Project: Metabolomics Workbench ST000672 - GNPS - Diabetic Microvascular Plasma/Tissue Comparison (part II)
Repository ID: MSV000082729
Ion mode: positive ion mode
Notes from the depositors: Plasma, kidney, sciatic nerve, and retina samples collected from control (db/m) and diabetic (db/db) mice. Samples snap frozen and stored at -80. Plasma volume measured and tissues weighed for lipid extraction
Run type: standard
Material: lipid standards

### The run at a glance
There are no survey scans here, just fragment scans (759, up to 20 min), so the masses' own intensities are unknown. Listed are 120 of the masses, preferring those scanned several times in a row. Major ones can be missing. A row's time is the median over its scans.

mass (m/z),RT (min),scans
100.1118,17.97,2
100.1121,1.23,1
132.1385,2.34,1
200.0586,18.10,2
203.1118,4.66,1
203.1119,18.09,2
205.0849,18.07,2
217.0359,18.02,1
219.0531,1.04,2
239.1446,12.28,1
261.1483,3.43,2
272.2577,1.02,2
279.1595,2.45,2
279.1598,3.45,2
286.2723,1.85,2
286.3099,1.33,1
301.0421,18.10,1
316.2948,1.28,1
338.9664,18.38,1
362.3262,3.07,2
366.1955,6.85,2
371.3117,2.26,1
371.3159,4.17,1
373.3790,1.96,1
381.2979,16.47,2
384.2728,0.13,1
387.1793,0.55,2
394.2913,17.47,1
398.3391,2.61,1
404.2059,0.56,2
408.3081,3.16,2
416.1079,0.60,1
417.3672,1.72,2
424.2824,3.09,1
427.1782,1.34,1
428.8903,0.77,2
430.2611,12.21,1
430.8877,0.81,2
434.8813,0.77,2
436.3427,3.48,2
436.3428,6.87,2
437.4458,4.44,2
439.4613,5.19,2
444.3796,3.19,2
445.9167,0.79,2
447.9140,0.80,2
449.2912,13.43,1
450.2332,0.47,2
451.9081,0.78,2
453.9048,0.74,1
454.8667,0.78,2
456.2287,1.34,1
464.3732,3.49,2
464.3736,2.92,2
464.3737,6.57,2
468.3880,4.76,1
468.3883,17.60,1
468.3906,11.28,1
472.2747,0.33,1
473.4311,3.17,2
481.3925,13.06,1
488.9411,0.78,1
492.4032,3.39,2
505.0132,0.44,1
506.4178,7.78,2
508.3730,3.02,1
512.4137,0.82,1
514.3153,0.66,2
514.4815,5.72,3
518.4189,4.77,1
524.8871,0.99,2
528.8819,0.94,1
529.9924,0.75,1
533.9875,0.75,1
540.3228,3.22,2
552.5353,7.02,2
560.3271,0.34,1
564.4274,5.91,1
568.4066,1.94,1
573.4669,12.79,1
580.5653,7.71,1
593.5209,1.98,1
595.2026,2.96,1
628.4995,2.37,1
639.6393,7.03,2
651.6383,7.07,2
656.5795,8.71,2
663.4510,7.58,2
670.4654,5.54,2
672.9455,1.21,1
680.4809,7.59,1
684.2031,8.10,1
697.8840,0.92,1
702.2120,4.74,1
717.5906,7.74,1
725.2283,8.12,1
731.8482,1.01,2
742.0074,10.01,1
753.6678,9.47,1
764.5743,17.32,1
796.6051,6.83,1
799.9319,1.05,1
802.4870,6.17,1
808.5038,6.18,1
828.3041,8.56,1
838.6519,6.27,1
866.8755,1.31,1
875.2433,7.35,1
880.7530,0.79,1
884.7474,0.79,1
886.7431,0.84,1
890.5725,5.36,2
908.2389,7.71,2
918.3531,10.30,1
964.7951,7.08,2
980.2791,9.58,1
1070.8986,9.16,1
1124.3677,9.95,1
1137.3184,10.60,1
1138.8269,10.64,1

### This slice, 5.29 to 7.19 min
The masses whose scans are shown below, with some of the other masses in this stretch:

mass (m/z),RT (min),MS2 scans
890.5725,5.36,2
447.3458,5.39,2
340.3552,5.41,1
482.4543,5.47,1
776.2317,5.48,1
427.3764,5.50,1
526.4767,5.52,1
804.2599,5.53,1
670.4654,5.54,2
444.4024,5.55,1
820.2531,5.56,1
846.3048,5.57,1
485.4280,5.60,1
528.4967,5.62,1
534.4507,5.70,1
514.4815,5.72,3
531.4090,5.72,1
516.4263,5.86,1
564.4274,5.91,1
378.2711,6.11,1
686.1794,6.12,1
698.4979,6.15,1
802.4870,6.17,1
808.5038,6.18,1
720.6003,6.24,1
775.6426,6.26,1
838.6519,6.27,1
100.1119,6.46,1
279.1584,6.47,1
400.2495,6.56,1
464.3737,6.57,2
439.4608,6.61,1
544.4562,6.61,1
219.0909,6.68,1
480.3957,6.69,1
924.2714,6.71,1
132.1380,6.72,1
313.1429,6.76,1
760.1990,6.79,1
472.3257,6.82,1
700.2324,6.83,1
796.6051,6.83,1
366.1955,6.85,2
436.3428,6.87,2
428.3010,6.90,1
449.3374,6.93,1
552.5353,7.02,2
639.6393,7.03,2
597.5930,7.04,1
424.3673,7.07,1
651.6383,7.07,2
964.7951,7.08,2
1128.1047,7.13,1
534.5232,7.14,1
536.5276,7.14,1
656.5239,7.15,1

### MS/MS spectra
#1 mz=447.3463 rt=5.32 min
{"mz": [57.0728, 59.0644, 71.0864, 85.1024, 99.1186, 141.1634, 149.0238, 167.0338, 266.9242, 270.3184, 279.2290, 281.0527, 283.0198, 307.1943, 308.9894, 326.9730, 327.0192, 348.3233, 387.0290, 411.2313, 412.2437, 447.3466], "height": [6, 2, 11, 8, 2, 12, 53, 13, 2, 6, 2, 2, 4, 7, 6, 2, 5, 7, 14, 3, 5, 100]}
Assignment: C28H47O4+; most likely C28H46O4 as [M+H]+. No structure assigned. Likely class: Benzene and substituted derivatives.
Annotated peaks: 71.0864: C5H11+; 85.1024: C6H13+; 141.1634: C10H21+; 149.0238: C8H5O3+; 167.0338: C8H7O4+; 447.3466: C28H47O4+ precursor

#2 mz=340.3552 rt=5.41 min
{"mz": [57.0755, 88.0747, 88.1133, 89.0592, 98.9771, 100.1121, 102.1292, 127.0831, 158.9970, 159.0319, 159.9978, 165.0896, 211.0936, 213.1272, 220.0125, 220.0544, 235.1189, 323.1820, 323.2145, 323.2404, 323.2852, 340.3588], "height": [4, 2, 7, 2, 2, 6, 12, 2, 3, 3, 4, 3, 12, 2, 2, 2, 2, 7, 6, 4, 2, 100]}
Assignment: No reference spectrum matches. Formula: undetermined. By mass alone: 102.1292 C6H16N+, 100.1121 C6H14N+, 89.0592 C4H9O2+, 88.1133 C5H14N+, 88.0747 C4H10NO+. Possible markers: 89.0592 (polyethylene glycol unit).

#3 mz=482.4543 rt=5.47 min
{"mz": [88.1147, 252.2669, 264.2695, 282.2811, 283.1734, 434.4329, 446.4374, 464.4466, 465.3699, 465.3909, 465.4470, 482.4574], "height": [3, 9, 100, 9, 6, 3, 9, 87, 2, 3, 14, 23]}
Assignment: Level 3: Cer 18:1;O2/12:0 | C30H59NO3 | [M+H]+.
Annotated peaks: 252.2669: C17H34N+; 264.2695: C18H34N+; 282.2811: C18H36NO+; 446.4374: C30H56NO+ (2 H2O lost); 464.4466: C30H58NO2+ (H2O lost); 482.4574: C30H60NO3+ precursor

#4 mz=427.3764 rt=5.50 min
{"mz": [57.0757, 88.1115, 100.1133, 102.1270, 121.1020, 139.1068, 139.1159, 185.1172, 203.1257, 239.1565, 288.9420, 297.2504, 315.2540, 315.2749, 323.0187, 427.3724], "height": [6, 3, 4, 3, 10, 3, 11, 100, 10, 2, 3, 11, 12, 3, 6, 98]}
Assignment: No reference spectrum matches. Formula candidates: C26H51O4+ 0.18. By mass alone: 121.1020 C9H13+.

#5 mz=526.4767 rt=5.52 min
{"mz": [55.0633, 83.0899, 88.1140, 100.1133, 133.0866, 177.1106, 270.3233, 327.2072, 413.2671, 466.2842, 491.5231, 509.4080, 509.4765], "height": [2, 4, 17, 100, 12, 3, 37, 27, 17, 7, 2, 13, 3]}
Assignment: Ion formula probably C32H64NO4+. A better scan would help confirm this.
Annotated peaks: 100.1133: C6H14N+

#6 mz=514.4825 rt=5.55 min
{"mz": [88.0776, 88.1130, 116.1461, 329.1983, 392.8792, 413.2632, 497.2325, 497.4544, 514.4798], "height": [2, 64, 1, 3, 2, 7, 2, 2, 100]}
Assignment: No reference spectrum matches. Formula candidates: C31H64NO4+ 0.77. By mass alone: 88.1130 C5H14N+.

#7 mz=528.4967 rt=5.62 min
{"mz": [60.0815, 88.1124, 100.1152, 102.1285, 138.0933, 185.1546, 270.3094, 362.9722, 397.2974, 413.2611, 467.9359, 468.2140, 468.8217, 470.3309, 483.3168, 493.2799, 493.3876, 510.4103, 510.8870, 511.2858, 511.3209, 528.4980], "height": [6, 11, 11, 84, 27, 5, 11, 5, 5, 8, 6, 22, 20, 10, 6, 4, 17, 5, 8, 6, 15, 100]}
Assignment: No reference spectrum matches. Formula: undetermined. By mass alone: 102.1285 C6H16N+, 88.1124 C5H14N+, 60.0815 C3H10N+.

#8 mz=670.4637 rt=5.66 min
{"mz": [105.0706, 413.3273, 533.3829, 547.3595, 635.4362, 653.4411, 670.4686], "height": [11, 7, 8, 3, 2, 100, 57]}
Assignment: Tentatively CCCCCCCCCCCCCCCCCC(=O)OCC(O)C1OC(c2ccc(C)cc2)OC2COC(c3ccc(C)cc3)OC21 or a related isomer (C40H60O7, [M+NH4]+).
Annotated peaks: 105.0706: C8H9+; 413.3273: C24H45O5+; 533.3829: C32H53O6+ (C8H11NO lost); 653.4411: C40H61O7+ (NH3 lost); 670.4686: C40H64NO7+ precursor

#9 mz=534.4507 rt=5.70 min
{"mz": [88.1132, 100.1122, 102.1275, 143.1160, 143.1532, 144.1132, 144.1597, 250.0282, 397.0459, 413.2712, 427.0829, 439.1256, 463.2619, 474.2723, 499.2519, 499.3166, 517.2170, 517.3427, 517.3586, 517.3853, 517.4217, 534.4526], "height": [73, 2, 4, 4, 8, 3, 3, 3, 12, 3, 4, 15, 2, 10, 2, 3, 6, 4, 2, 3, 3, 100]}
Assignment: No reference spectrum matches. Formula candidates: C33H60NO4+ 0.20. By mass alone: 143.1532 C8H19N2+, 102.1275 C6H16N+, 88.1132 C5H14N+.

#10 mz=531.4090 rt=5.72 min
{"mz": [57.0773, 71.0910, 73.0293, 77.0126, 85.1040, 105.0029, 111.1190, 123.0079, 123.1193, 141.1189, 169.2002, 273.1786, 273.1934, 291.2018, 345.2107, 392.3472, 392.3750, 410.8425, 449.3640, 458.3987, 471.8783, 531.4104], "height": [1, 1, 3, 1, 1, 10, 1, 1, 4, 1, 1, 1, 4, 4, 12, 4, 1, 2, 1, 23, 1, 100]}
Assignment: C30H59O5S+; most likely C30H58O5S as [M+H]+. No structure assigned. Likely class: Carboxylic acids and derivatives. A better scan would help confirm this.
Annotated peaks: 73.0293: C3H5O2+; 291.2018: C15H31O3S+; 345.2107: C18H33O4S+ (C12H26O lost); 531.4104: C30H59O5S+ precursor
Possible structures for C30H58O5S [M+H]+ (probability): CCCCCCCCCCCCOC(=O)CCSCCC(=O)OCCCCCCCCCCCCO (in silico) 11%; Didodecyl 3,3'-sulphinylbispropionate, CCCCCCCCCCCCOC(=O)CC[S+]([O-])CCC(=O)OCCCCCCCCCCCC 11%; CCCCCCCCCCCCOC(=O)CCSCCC(=O)OCCCCCCC(O)CCCCC 6%; something else 72%

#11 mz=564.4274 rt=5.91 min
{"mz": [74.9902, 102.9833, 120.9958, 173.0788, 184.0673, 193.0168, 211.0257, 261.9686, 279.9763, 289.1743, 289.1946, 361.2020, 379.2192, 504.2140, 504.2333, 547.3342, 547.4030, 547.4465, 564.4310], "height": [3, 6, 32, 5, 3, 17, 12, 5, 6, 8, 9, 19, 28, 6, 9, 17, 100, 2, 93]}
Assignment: Tentatively Propanoic acid, 3,3'-sulfonylbis-, didodecyl ester, CCCCCCCCCCCCOC(=O)CCS(=O)(=O)CCC(=O)OCCCCCCCCCCCC or a related isomer (C30H58O6S, [M+NH4]+). A better scan would help confirm this.
Annotated peaks: 120.9958: C3H5O3S+; 193.0168: C6H9O5S+; 547.4030: C30H59O6S+ (NH3 lost); 564.4310: C30H62NO6S+ precursor

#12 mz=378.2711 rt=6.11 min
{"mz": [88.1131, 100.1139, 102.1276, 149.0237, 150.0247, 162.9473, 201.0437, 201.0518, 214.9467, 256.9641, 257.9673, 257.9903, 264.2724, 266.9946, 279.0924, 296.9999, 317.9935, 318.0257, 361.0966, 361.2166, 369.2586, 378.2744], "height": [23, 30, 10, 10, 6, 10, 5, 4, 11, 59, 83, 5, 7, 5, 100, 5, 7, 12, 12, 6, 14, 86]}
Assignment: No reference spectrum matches. Formula: undetermined. By mass alone: 102.1276 C6H16N+, 88.1131 C5H14N+.

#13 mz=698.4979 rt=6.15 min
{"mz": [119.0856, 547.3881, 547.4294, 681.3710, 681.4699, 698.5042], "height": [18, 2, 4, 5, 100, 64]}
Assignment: Ion formula probably C42H68NO7+.
Annotated peaks: 119.0856: C9H11+; 681.4699: C42H65O7+ (NH3 lost); 698.5042: C42H68NO7+ precursor
Possible structures for C42H64O7 [M+NH4]+ (probability): CCCCCCCCCCCCCCCCCC(=O)OCC(O)C1OC(c2ccc(C)c(C)c2)OC2COC(c3ccc(C)c(C)c3)OC21 14%; something else 86%

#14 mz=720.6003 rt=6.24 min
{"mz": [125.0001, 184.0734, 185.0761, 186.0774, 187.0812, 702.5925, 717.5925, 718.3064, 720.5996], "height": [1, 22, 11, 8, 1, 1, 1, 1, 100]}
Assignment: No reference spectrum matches. Formula candidates: C39H83N3O6P+ 0.35.

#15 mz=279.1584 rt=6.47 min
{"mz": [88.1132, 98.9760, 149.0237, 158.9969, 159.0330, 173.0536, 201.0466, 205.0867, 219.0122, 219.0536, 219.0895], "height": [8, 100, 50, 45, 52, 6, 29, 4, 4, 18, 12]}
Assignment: Ion formula probably C16H23O4+. May be an in-source fragment. Much of the strong signal is not assigned to this ion.

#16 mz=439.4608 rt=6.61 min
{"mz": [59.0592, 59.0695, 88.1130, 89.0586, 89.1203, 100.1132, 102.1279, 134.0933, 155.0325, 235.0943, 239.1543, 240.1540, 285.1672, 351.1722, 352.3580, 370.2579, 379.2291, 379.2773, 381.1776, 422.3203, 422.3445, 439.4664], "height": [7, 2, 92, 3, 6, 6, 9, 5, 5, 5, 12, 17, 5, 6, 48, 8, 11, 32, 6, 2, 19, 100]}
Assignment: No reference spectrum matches. Formula: undetermined. By mass alone: 102.1279 C6H16N+, 100.1132 C6H14N+, 88.1130 C5H14N+, 59.0592 C2H7N2+.

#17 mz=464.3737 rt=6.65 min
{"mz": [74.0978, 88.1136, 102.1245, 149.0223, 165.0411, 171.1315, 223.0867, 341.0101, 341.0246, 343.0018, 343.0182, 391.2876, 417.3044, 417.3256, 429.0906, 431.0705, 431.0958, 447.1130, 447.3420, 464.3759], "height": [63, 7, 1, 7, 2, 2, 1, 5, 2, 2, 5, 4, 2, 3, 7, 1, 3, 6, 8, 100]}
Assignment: Ion formula probably C28H50NO4+. Likely class: Steroids and steroid derivatives.
Annotated peaks: 74.0978: C4H12N+; 88.1136: C5H14N+; 149.0223: C8H5O3+; 391.2876: C24H39O4+ (C4H11N lost); 464.3759: C28H50NO4+ precursor

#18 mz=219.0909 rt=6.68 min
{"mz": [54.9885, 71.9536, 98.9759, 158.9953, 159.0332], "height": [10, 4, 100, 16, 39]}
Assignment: Reads as metal adduct ion.

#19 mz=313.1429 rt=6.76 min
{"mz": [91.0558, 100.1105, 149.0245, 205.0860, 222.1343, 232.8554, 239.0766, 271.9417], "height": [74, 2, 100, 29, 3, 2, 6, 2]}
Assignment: [M+H]+ of C19H20O4; probably Benzyl butyl phthalate, CCCCOC(=O)c1ccccc1C(=O)OCc1ccccc1 or a near isomer. Likely class: Benzene and substituted derivatives.
Annotated peaks: 91.0558: C7H7+; 149.0245: C8H5O3+ (C11H16O lost); 205.0860: C12H13O3+ (C7H8O lost)
Possible structures for C19H20O4 [M+H]+ (probability): Benzyl butyl phthalate, CCCCOC(=O)c1ccccc1C(=O)OCc1ccccc1 45%; something else 55%

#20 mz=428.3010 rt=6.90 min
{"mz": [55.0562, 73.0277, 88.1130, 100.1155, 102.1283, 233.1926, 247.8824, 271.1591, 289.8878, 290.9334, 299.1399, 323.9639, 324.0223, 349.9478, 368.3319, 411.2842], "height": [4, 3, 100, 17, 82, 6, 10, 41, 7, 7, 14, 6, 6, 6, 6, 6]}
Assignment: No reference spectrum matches. Formula: undetermined. By mass alone: 102.1283 C6H16N+, 88.1130 C5H14N+.

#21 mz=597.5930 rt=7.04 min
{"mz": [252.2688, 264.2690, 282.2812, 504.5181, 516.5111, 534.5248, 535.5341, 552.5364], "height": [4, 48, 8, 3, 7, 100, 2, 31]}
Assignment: Likely the lipid Cer 37:1;O2 (C37H73NO3, [M+NH4]+).
Annotated peaks: 264.2690: C18H34N+; 282.2812: C18H36NO+; 516.5111: C35H66NO+; 534.5248: C35H68NO2+; 552.5364: C35H70NO3+ (C2H7N lost)

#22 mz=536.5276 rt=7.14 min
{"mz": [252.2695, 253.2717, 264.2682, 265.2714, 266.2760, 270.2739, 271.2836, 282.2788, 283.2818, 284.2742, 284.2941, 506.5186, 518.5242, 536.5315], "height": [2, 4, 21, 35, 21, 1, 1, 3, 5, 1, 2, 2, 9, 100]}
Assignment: Ion formula probably C35H68NO2+. What was isolated is the M+2 isotope of that ion.

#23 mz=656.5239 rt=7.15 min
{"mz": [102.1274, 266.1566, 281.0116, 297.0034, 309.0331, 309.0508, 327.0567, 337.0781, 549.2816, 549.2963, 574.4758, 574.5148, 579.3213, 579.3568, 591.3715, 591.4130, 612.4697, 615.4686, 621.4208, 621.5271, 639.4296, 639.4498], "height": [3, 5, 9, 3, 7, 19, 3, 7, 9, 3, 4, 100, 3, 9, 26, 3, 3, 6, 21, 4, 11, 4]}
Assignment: Composition C41H70NO5+; not identified further. Likely class: Glycerolipids. A better scan would help confirm this.
Annotated peaks: 266.1566: C18H20NO+; 574.5148: C37H68NO3+ (C4H2O2 lost)

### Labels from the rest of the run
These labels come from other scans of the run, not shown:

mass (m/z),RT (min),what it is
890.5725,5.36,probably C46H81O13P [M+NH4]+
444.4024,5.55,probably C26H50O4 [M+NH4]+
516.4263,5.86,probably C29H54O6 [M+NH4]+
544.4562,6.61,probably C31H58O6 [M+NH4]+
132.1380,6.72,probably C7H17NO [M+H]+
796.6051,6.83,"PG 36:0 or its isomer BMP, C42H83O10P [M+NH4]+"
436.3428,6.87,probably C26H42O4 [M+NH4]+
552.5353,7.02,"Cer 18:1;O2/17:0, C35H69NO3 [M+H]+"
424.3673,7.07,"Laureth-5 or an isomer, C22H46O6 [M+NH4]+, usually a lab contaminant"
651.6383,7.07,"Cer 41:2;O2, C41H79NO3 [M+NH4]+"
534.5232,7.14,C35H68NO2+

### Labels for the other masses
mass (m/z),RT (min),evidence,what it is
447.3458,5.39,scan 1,probably C28H46O4 [M+H]+
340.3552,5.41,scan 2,unknown
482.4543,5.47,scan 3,"Cer 18:1;O2/12:0, C30H59NO3 [M+H]+"
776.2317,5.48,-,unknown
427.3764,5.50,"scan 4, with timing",probably [M+H]+ of the molecule that gives 444.4024 (C26H50O4)
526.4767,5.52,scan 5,tentatively C32H64NO4+
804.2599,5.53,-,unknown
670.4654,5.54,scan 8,"tentatively CCCCCCCCCCCCCCCCCC(=O)OCC(O)C1OC(c2ccc(C)cc2)OC2COC(c3ccc(C)cc3)OC21 or an isomer, C40H60O7 [M+NH4]+, usually a lab contaminant"
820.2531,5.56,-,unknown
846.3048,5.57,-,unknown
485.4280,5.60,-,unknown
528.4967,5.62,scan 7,unknown
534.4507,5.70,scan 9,unknown
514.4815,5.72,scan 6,unknown
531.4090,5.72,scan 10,probably C30H58O5S [M+H]+
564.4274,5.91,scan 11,"tentatively Propanoic acid, 3,3'-sulfonylbis-, didodecyl ester or an isomer, C30H58O6S [M+NH4]+, usually a lab contaminant"
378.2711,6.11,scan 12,unknown
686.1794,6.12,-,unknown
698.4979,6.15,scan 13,tentatively C42H68NO7+
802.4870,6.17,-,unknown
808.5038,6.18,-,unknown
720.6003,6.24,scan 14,unknown
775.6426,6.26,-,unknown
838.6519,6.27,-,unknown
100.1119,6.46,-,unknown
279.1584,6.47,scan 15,tentatively C16H23O4+ (the spectrum may be mixed)
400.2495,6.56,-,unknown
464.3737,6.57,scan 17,tentatively C28H50NO4+
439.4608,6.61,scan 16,unknown
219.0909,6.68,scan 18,probably a metal adduct ion
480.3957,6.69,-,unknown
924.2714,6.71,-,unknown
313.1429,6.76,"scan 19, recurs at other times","likely Benzyl butyl phthalate or an isomer, C19H20O4 [M+H]+, usually a lab contaminant (perhaps background, or a peak's tail)"
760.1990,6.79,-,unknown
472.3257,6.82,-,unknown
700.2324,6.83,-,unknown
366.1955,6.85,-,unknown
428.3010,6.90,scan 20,unknown
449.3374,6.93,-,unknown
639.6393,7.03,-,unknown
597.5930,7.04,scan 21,"likely Cer 37:1;O2, C37H73NO3 [M+NH4]+"
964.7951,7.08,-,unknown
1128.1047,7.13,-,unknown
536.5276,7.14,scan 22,perhaps an isotope peak of C35H68NO2+
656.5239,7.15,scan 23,probably C41H70NO5+

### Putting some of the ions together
- At 5.55 min, 2 masses probably come from one molecule, C26H50O4: 444.4024 [M+NH4]+ and 427.3764 [M+H]+.